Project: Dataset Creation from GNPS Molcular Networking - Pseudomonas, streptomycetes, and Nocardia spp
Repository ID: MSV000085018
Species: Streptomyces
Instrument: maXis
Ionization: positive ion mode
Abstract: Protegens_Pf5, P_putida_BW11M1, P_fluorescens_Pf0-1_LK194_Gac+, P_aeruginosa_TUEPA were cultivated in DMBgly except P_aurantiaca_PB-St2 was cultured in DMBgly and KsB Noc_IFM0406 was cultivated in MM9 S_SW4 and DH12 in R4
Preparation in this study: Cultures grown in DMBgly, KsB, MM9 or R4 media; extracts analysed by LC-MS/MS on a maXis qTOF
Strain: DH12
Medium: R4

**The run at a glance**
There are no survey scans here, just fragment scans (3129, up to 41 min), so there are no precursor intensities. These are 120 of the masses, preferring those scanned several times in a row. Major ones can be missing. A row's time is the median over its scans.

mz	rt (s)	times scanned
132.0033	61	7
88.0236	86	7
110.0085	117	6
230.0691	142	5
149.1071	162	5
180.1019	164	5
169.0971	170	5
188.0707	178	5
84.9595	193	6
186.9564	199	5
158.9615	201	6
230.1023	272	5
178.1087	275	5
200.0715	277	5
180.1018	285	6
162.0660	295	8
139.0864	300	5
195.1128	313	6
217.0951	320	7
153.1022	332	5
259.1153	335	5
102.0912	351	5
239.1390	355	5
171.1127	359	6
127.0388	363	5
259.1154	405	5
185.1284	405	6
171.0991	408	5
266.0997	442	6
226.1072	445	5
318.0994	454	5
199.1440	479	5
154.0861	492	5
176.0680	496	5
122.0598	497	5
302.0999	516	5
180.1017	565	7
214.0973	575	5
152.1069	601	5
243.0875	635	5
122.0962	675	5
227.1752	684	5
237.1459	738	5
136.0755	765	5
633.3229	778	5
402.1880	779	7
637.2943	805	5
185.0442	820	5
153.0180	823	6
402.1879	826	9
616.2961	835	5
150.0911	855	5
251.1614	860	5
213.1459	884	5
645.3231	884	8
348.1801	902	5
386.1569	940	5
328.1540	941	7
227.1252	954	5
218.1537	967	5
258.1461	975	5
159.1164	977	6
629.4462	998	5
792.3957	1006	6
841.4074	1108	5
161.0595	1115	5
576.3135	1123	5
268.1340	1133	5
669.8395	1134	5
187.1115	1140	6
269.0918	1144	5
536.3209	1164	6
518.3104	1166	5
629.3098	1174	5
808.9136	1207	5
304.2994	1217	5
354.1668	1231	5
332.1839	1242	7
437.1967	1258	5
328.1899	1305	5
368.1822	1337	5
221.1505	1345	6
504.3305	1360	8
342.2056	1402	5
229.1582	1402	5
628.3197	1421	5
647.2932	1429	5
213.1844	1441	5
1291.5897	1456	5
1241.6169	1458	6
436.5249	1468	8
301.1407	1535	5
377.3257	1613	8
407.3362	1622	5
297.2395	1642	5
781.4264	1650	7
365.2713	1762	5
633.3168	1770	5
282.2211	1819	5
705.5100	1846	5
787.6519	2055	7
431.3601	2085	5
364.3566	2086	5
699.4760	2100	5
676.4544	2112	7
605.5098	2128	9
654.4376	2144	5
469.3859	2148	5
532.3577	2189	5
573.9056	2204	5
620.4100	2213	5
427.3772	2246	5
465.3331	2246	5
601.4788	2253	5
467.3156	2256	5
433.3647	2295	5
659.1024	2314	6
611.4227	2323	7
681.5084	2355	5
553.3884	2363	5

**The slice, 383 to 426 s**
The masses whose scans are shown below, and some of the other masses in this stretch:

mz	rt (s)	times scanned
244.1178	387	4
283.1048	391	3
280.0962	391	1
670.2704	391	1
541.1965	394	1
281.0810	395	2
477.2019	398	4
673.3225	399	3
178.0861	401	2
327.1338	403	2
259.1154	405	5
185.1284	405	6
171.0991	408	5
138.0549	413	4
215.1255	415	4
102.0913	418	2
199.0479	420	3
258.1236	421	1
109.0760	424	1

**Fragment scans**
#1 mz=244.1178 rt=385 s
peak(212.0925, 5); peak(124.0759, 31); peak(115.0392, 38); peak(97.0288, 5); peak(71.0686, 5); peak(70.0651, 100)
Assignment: Ion C11H18NO5+, likely [M+H]+ of C11H17NO5; structure open.
Peak formulas, by exact mass: 70.0651 C4H8N+; 97.0288 C5H5O2+; 115.0392 C5H7O3+; 124.0759 C7H10NO+; 212.0925 C10H14NO4+ (loss of CH4O)

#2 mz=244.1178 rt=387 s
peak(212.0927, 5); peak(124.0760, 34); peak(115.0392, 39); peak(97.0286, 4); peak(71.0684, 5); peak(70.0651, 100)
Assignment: Ion C11H18NO5+, likely [M+H]+ of C11H17NO5; structure open.
Peak formulas, by exact mass: 70.0651 C4H8N+; 97.0286 C5H5O2+; 115.0392 C5H7O3+; 124.0760 C7H10NO+; 212.0927 C10H14NO4+ (loss of CH4O)

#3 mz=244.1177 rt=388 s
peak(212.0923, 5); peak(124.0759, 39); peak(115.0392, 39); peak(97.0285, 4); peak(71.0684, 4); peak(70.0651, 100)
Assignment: Ion C11H18NO5+, likely [M+H]+ of C11H17NO5; structure open.
Peak formulas, by exact mass: 70.0651 C4H8N+; 97.0285 C5H5O2+; 115.0392 C5H7O3+; 124.0759 C7H10NO+; 212.0923 C10H14NO4+ (loss of CH4O)

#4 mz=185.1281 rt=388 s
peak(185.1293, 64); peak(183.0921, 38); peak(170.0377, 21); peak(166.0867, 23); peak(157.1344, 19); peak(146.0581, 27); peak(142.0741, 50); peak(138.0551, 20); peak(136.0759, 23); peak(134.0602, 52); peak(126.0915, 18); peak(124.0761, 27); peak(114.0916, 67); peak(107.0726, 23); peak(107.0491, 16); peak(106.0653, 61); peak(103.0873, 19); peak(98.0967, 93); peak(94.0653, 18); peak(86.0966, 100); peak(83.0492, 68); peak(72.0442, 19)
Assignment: Ion C9H17N2O2+, likely [M+H]+ of C9H16N2O2; structure open. Class: Carboxylic acids and derivatives.
Ranked candidates for C9H16N2O2 [M+H]+: 1,4-dimethyl-3-propan-2-ylpiperazine-2,5-dione, CC(C)C1C(=O)N(C)CC(=O)N1C (0.16); 1,3-dimethyl-6-propan-2-ylpiperazine-2,5-dione, CC1NC(=O)C(C(C)C)N(C)C1=O (in silico) (0.03); other (0.81)
Peak formulas, by exact mass: 72.0442 C3H6NO+; 83.0492 C5H7O+; 86.0966 C5H12N+ (loss of C4H5NO2); 94.0653 C6H8N+ (loss of C3H9NO2); 98.0967 C6H12N+ (loss of C3H5NO2); 103.0873 C4H11N2O+ (loss of C5H6O); 106.0653 C7H8N+; 107.0491 C7H7O+; 107.0726 C7H9N+•; 114.0916 C6H12NO+ (loss of C3H5NO); 124.0761 C7H10NO+ (loss of C2H7NO); 126.0915 C7H12NO+ (loss of C2H5NO); 136.0759 C8H10NO+; 157.1344 C8H17N2O+ (loss of CO); 185.1293 C9H17N2O2+ precursor

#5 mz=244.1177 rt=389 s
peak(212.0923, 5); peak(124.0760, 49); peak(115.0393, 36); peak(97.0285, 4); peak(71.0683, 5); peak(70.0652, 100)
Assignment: Ion C11H18NO5+, likely [M+H]+ of C11H17NO5; structure open.
Peak formulas, by exact mass: 70.0652 C4H8N+; 97.0285 C5H5O2+; 115.0393 C5H7O3+; 124.0760 C7H10NO+; 212.0923 C10H14NO4+ (loss of CH4O)

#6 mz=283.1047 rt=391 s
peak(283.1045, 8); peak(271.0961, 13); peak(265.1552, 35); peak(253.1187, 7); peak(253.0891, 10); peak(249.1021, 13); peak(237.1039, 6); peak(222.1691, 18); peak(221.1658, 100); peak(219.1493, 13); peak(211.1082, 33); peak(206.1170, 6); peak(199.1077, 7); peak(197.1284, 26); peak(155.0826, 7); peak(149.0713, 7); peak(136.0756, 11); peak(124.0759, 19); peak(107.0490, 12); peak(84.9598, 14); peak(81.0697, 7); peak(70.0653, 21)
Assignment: Ion formula C14H16N2NaO3+; adduct and structure open. This ion alone may not settle the call. Much of the strong signal is not assigned to this ion.

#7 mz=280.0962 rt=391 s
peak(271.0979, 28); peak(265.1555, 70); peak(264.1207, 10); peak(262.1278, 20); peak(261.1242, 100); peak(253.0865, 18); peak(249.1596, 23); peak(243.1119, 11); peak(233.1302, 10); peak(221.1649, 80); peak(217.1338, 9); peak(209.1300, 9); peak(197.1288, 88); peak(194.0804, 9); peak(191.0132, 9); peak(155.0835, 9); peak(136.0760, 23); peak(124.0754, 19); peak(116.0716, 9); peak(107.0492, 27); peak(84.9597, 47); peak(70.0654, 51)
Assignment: Mass differences fit HCN to 253.0865. Fragments with one fitting formula: 136.0760 C8H10NO+, 107.0492 C7H7O+, 70.0654 C4H8N+. Often a marker: 136.0760 (tyrosine immonium), 70.0654 (proline immonium); isomers are possible. No formula scored well. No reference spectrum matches.

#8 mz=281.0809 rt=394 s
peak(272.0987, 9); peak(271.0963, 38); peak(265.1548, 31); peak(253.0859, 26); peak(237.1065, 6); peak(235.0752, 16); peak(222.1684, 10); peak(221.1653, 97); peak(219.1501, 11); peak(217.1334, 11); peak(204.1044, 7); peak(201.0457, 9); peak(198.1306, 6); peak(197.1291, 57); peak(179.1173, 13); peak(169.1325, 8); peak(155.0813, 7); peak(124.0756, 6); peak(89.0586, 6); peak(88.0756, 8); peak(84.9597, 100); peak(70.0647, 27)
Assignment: Mass differences fit CO to 253.0859, CH2O2 to 235.0752. Fragments with one fitting formula: 88.0756 C4H10NO+, 70.0647 C4H8N+. Often a marker: 70.0647 (proline immonium); isomers are possible. No formula scored well. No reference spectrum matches.

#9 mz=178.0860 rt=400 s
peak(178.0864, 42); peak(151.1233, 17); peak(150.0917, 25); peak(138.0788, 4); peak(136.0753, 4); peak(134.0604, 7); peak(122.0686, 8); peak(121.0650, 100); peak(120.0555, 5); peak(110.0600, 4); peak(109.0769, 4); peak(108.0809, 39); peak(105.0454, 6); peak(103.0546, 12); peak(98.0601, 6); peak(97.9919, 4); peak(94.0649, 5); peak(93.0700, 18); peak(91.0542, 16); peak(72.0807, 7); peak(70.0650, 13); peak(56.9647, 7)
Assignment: Ion formula C10H12NO2+; adduct and structure open.
Peak formulas, by exact mass: 70.0650 C4H8N+; 91.0542 C7H7+ (loss of C3H5NO2); 93.0700 C7H9+ (loss of C3H3NO2); 94.0649 C6H8N+ (loss of C4H4O2); 98.0601 C5H8NO+ (loss of C5H4O); 103.0546 C8H7+ (loss of C2H5NO2); 108.0809 C7H10N+ (loss of C3H2O2); 121.0650 C8H9O+ (loss of C2H3NO); 134.0604 C8H8NO+ (loss of C2H4O); 136.0753 C8H10NO+ (loss of C2H2O); 150.0917 C9H12NO+ (loss of CO)

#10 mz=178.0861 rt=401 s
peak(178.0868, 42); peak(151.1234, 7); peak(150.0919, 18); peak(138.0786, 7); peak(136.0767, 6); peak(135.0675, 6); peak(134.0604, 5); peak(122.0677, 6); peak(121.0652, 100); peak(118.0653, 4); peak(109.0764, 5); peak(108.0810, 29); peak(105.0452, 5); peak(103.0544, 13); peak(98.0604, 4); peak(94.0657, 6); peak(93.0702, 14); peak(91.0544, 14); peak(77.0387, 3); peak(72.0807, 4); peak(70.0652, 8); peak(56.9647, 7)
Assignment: Ion formula C10H12NO2+; adduct and structure open.
Peak formulas, by exact mass: 70.0652 C4H8N+; 91.0544 C7H7+ (loss of C3H5NO2); 93.0702 C7H9+ (loss of C3H3NO2); 94.0657 C6H8N+ (loss of C4H4O2); 103.0544 C8H7+ (loss of C2H5NO2); 108.0810 C7H10N+ (loss of C3H2O2); 118.0653 C8H8N+ (loss of C2H4O2); 121.0652 C8H9O+ (loss of C2H3NO); 134.0604 C8H8NO+ (loss of C2H4O); 136.0767 C8H10NO+ (loss of C2H2O); 150.0919 C9H12NO+ (loss of CO); 178.0868 C10H12NO2+ precursor

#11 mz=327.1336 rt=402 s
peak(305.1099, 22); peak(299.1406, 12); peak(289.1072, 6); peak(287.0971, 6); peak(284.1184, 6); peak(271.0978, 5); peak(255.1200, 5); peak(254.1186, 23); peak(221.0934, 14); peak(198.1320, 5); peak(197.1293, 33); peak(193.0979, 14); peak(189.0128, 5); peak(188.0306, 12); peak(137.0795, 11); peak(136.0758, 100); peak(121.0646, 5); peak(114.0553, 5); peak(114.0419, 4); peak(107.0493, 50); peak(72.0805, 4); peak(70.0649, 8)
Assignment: [M+H]+ of C18H18N2O4; a weak lead is O=C1NC(Cc2ccc(O)cc2)C(=O)NC1Cc1ccc(O)cc1 or something close to it. Class: Carboxylic acids and derivatives.
Peak formulas, by exact mass: 70.0649 C4H8N+; 72.0805 C4H10N+; 107.0493 C7H7O+; 114.0553 C5H8NO2+; 121.0646 C8H9O+; 136.0758 C8H10NO+; 193.0979 C10H13N2O2+; 221.0934 C11H13N2O3+; 254.1186 C16H16NO2+ (loss of C2H3NO2); 271.0978 C16H15O4+ (loss of C2H4N2); 299.1406 C17H19N2O3+ (loss of CO)

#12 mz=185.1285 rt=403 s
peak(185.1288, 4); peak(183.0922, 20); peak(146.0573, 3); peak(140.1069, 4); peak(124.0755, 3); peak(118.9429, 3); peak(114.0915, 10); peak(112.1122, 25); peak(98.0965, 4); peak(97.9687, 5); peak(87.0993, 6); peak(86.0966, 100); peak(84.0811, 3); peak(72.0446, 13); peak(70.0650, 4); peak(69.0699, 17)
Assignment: Ion C9H17N2O2+, likely [M+H]+ of C9H16N2O2; structure open. Class: Carboxylic acids and derivatives.
Ranked candidates for C9H16N2O2 [M+H]+: 3-[(2S)-Butan-2-yl]-6-methylpiperazine-2,5-dione, CCC(C)C1NC(=O)C(C)NC1=O (0.32); 3-methyl-6-(2-methylpropyl)piperazine-2,5-dione, CC(C)CC1NC(=O)C(C)NC1=O (0.07); other (0.61)
Peak formulas, by exact mass: 69.0699 C5H9+; 70.0650 C4H8N+; 72.0446 C3H6NO+; 86.0966 C5H12N+ (loss of C4H5NO2); 112.1122 C7H14N+ (loss of C2H3NO2); 114.0915 C6H12NO+ (loss of C3H5NO); 140.1069 C8H14NO+ (loss of CH3NO); 185.1288 C9H17N2O2+ precursor

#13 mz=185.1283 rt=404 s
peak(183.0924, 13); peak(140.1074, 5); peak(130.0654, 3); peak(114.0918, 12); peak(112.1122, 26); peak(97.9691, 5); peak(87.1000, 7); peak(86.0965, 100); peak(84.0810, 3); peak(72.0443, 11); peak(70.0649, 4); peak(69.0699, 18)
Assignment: Ion C9H17N2O2+, likely [M+H]+ of C9H16N2O2; structure open. Class: Carboxylic acids and derivatives.
Ranked candidates for C9H16N2O2 [M+H]+: 3-[(2S)-Butan-2-yl]-6-methylpiperazine-2,5-dione, CCC(C)C1NC(=O)C(C)NC1=O (0.32); 3-methyl-6-(2-methylpropyl)piperazine-2,5-dione, CC(C)CC1NC(=O)C(C)NC1=O (0.07); other (0.61)
Peak formulas, by exact mass: 69.0699 C5H9+; 72.0443 C3H6NO+; 86.0965 C5H12N+ (loss of C4H5NO2); 112.1122 C7H14N+ (loss of C2H3NO2); 114.0918 C6H12NO+ (loss of C3H5NO); 140.1074 C8H14NO+ (loss of CH3NO)

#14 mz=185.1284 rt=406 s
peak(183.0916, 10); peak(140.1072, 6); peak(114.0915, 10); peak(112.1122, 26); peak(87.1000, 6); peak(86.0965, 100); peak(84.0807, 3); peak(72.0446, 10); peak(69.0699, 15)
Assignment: Ion C9H17N2O2+, likely [M+H]+ of C9H16N2O2; structure open. Class: Carboxylic acids and derivatives.
Ranked candidates for C9H16N2O2 [M+H]+: 3-[(2S)-Butan-2-yl]-6-methylpiperazine-2,5-dione, CCC(C)C1NC(=O)C(C)NC1=O (0.32); 3-methyl-6-(2-methylpropyl)piperazine-2,5-dione, CC(C)CC1NC(=O)C(C)NC1=O (0.07); other (0.61)
Peak formulas, by exact mass: 69.0699 C5H9+; 72.0446 C3H6NO+; 86.0965 C5H12N+ (loss of C4H5NO2); 112.1122 C7H14N+ (loss of C2H3NO2); 114.0915 C6H12NO+ (loss of C3H5NO); 140.1072 C8H14NO+ (loss of CH3NO)

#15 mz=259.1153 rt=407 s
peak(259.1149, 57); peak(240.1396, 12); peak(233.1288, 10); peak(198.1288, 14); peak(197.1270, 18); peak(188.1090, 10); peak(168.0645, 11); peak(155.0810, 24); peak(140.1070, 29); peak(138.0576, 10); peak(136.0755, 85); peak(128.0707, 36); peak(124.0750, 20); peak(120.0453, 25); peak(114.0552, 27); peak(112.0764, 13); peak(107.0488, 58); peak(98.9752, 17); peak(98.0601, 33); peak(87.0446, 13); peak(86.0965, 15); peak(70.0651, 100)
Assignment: Fragments with one fitting formula: 140.1070 C8H14NO+, 128.0707 C6H10NO2+, 114.0552 C5H8NO2+, 112.0764 C6H10NO+, 98.0601 C5H8NO+, 87.0446 C4H7O2+, 86.0965 C5H12N+, 70.0651 C4H8N+. Often a marker: 86.0965 (leucine or isoleucine immonium), 70.0651 (proline immonium); isomers are possible. No formula scored well. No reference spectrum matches.

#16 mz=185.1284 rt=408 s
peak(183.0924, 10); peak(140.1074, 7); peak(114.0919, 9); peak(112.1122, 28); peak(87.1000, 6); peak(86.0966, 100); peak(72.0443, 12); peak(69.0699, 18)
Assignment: Ion C9H17N2O2+, likely [M+H]+ of C9H16N2O2; structure open.
Ranked candidates for C9H16N2O2 [M+H]+: 3-[(2S)-Butan-2-yl]-6-methylpiperazine-2,5-dione, CCC(C)C1NC(=O)C(C)NC1=O (0.32); 3-methyl-6-(2-methylpropyl)piperazine-2,5-dione, CC(C)CC1NC(=O)C(C)NC1=O (0.07); other (0.61)
Peak formulas, by exact mass: 69.0699 C5H9+; 72.0443 C3H6NO+; 86.0966 C5H12N+ (loss of C4H5NO2); 112.1122 C7H14N+ (loss of C2H3NO2); 114.0919 C6H12NO+ (loss of C3H5NO); 140.1074 C8H14NO+ (loss of CH3NO)

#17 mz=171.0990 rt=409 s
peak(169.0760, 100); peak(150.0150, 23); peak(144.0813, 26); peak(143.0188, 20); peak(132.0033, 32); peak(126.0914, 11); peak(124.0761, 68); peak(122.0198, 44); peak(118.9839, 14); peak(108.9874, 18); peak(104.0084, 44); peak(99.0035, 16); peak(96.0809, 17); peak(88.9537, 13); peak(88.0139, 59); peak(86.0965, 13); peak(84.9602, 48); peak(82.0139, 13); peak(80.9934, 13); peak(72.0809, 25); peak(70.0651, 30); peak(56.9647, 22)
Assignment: Fragments with one fitting formula: 126.0914 C7H12NO+, 124.0761 C7H10NO+, 96.0809 C6H10N+. No formula scored well. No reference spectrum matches.

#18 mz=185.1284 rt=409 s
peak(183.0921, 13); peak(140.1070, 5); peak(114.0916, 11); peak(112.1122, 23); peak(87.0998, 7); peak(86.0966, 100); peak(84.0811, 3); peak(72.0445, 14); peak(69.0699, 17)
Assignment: Ion C9H17N2O2+, likely [M+H]+ of C9H16N2O2; structure open. Class: Carboxylic acids and derivatives.
Ranked candidates for C9H16N2O2 [M+H]+: 3-[(2S)-Butan-2-yl]-6-methylpiperazine-2,5-dione, CCC(C)C1NC(=O)C(C)NC1=O (0.32); 3-methyl-6-(2-methylpropyl)piperazine-2,5-dione, CC(C)CC1NC(=O)C(C)NC1=O (0.07); other (0.61)
Peak formulas, by exact mass: 69.0699 C5H9+; 72.0445 C3H6NO+; 86.0966 C5H12N+ (loss of C4H5NO2); 112.1122 C7H14N+ (loss of C2H3NO2); 114.0916 C6H12NO+ (loss of C3H5NO); 140.1070 C8H14NO+ (loss of CH3NO)

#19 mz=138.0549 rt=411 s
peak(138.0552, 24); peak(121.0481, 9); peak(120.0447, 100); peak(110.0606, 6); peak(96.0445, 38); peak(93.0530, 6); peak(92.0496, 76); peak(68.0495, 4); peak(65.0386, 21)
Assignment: Ion formula C7H8NO2+; adduct and structure open. Class: Benzene and substituted derivatives.
Peak formulas, by exact mass: 65.0386 C5H5+ (loss of C2H3NO2); 68.0495 C4H6N+ (loss of C3H2O2); 92.0496 C6H6N+ (loss of CH2O2); 96.0445 C5H6NO+ (loss of C2H2O); 110.0606 C6H8NO+ (loss of CO); 120.0447 C7H6NO+ (loss of H2O); 138.0552 C7H8NO2+ precursor

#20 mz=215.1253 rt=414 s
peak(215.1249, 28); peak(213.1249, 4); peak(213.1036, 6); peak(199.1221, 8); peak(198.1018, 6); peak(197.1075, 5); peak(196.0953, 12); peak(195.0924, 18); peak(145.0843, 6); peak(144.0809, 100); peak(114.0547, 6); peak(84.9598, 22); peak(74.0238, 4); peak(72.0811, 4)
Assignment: No formula scored well. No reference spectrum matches.

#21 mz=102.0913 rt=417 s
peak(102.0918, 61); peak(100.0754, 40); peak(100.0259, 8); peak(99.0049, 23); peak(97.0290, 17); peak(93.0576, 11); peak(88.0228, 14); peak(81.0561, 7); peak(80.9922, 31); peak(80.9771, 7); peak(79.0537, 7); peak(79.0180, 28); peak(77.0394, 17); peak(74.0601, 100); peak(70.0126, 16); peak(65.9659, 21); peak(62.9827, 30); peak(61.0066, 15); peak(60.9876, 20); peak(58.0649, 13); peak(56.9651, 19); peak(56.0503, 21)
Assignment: Ion formula C5H12NO+; adduct and structure open. Much of the strong signal is not assigned to this ion.

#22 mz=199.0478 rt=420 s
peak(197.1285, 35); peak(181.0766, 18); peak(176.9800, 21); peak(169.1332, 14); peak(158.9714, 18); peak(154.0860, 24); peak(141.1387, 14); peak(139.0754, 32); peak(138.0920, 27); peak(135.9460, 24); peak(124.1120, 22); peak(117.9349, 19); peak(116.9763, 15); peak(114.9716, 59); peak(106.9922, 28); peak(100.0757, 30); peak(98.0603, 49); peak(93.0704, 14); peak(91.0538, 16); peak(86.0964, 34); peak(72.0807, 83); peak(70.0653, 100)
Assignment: Fragments with one fitting formula: 91.0538 C7H7+. Often a marker: 91.0538 (benzyl or tropylium); isomers are possible. No formula scored well. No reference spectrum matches.

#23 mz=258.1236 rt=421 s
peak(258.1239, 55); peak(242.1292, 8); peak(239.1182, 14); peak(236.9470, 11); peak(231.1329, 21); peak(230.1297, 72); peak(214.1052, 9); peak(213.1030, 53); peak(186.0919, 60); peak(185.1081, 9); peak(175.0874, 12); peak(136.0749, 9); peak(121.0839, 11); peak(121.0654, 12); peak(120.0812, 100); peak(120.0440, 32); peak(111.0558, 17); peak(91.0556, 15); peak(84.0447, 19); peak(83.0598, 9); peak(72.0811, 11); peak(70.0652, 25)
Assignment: Ion C14H16N3O2+, likely [M+H]+ of C14H15N3O2; structure open.
Ranked candidates for C14H15N3O2 [M+H]+: 3-[(2R,5R)-5-benzyl-3,6-dioxopiperazin-2-yl]propanenitrile, N#CCCC1NC(=O)C(Cc2ccccc2)NC1=O (0.12); other (0.88)
Peak formulas, by exact mass: 70.0652 C4H8N+; 72.0811 C4H10N+; 83.0598 C4H7N2+; 84.0447 C4H6NO+; 111.0558 C5H7N2O+; 120.0440 C7H6NO+; 120.0812 C8H10N+; 121.0654 C8H9O+; 175.0874 C10H11N2O+ (loss of C4H5NO); 185.1081 C12H13N2+ (loss of C2H3NO2); 186.0919 C12H12NO+ (loss of C2H4N2O); 213.1030 C13H13N2O+ (loss of CH3NO); 230.1297 C13H16N3O+ (loss of CO); 258.1239 C14H16N3O2+ precursor

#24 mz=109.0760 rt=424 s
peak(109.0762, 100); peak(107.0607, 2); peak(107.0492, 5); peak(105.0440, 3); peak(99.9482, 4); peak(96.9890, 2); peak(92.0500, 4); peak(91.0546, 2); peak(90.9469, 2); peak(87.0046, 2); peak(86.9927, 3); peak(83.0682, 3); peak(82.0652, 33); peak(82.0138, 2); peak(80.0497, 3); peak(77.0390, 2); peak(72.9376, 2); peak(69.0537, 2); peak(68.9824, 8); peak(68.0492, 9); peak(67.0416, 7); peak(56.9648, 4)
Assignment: Ion C6H9N2+, likely [M+H]+ of C6H8N2; structure open.
Ranked candidates for C6H8N2 [M+H]+: 2,5-dimethylpyrazine, Cc1cnc(C)cn1 (0.26); 6-ethylidene-1H-pyrimidine, CC=C1C=CN=CN1 (0.03); other (0.71)
Peak formulas, by exact mass: 68.0492 C4H6N+ (loss of C2H3N); 80.0497 C5H6N+ (loss of CH3N); 82.0652 C5H8N+ (loss of HCN); 92.0500 C6H6N+ (loss of NH3); 109.0762 C6H9N2+ precursor

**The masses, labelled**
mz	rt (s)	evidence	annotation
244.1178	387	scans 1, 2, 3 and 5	probably C11H17NO5 [M+H]+
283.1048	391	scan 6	probably C14H16N2NaO3+ (the spectrum may be mixed)
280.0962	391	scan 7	unlabelled
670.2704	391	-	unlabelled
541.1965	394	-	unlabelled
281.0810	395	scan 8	unlabelled
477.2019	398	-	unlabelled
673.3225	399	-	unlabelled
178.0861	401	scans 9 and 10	C10H12NO2+
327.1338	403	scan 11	tentatively O=C1NC(Cc2ccc(O)cc2)C(=O)NC1Cc1ccc(O)cc1 or an isomer, C18H18N2O4 [M+H]+
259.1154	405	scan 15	unlabelled
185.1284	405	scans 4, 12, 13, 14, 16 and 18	probably C9H16N2O2 [M+H]+
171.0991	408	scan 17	unlabelled
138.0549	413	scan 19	C7H8NO2+
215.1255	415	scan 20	unlabelled
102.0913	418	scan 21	probably C5H12NO+ (the spectrum may be mixed)
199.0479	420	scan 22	unlabelled
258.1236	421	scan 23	probably C14H15N3O2 [M+H]+
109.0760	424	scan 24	probably C6H8N2 [M+H]+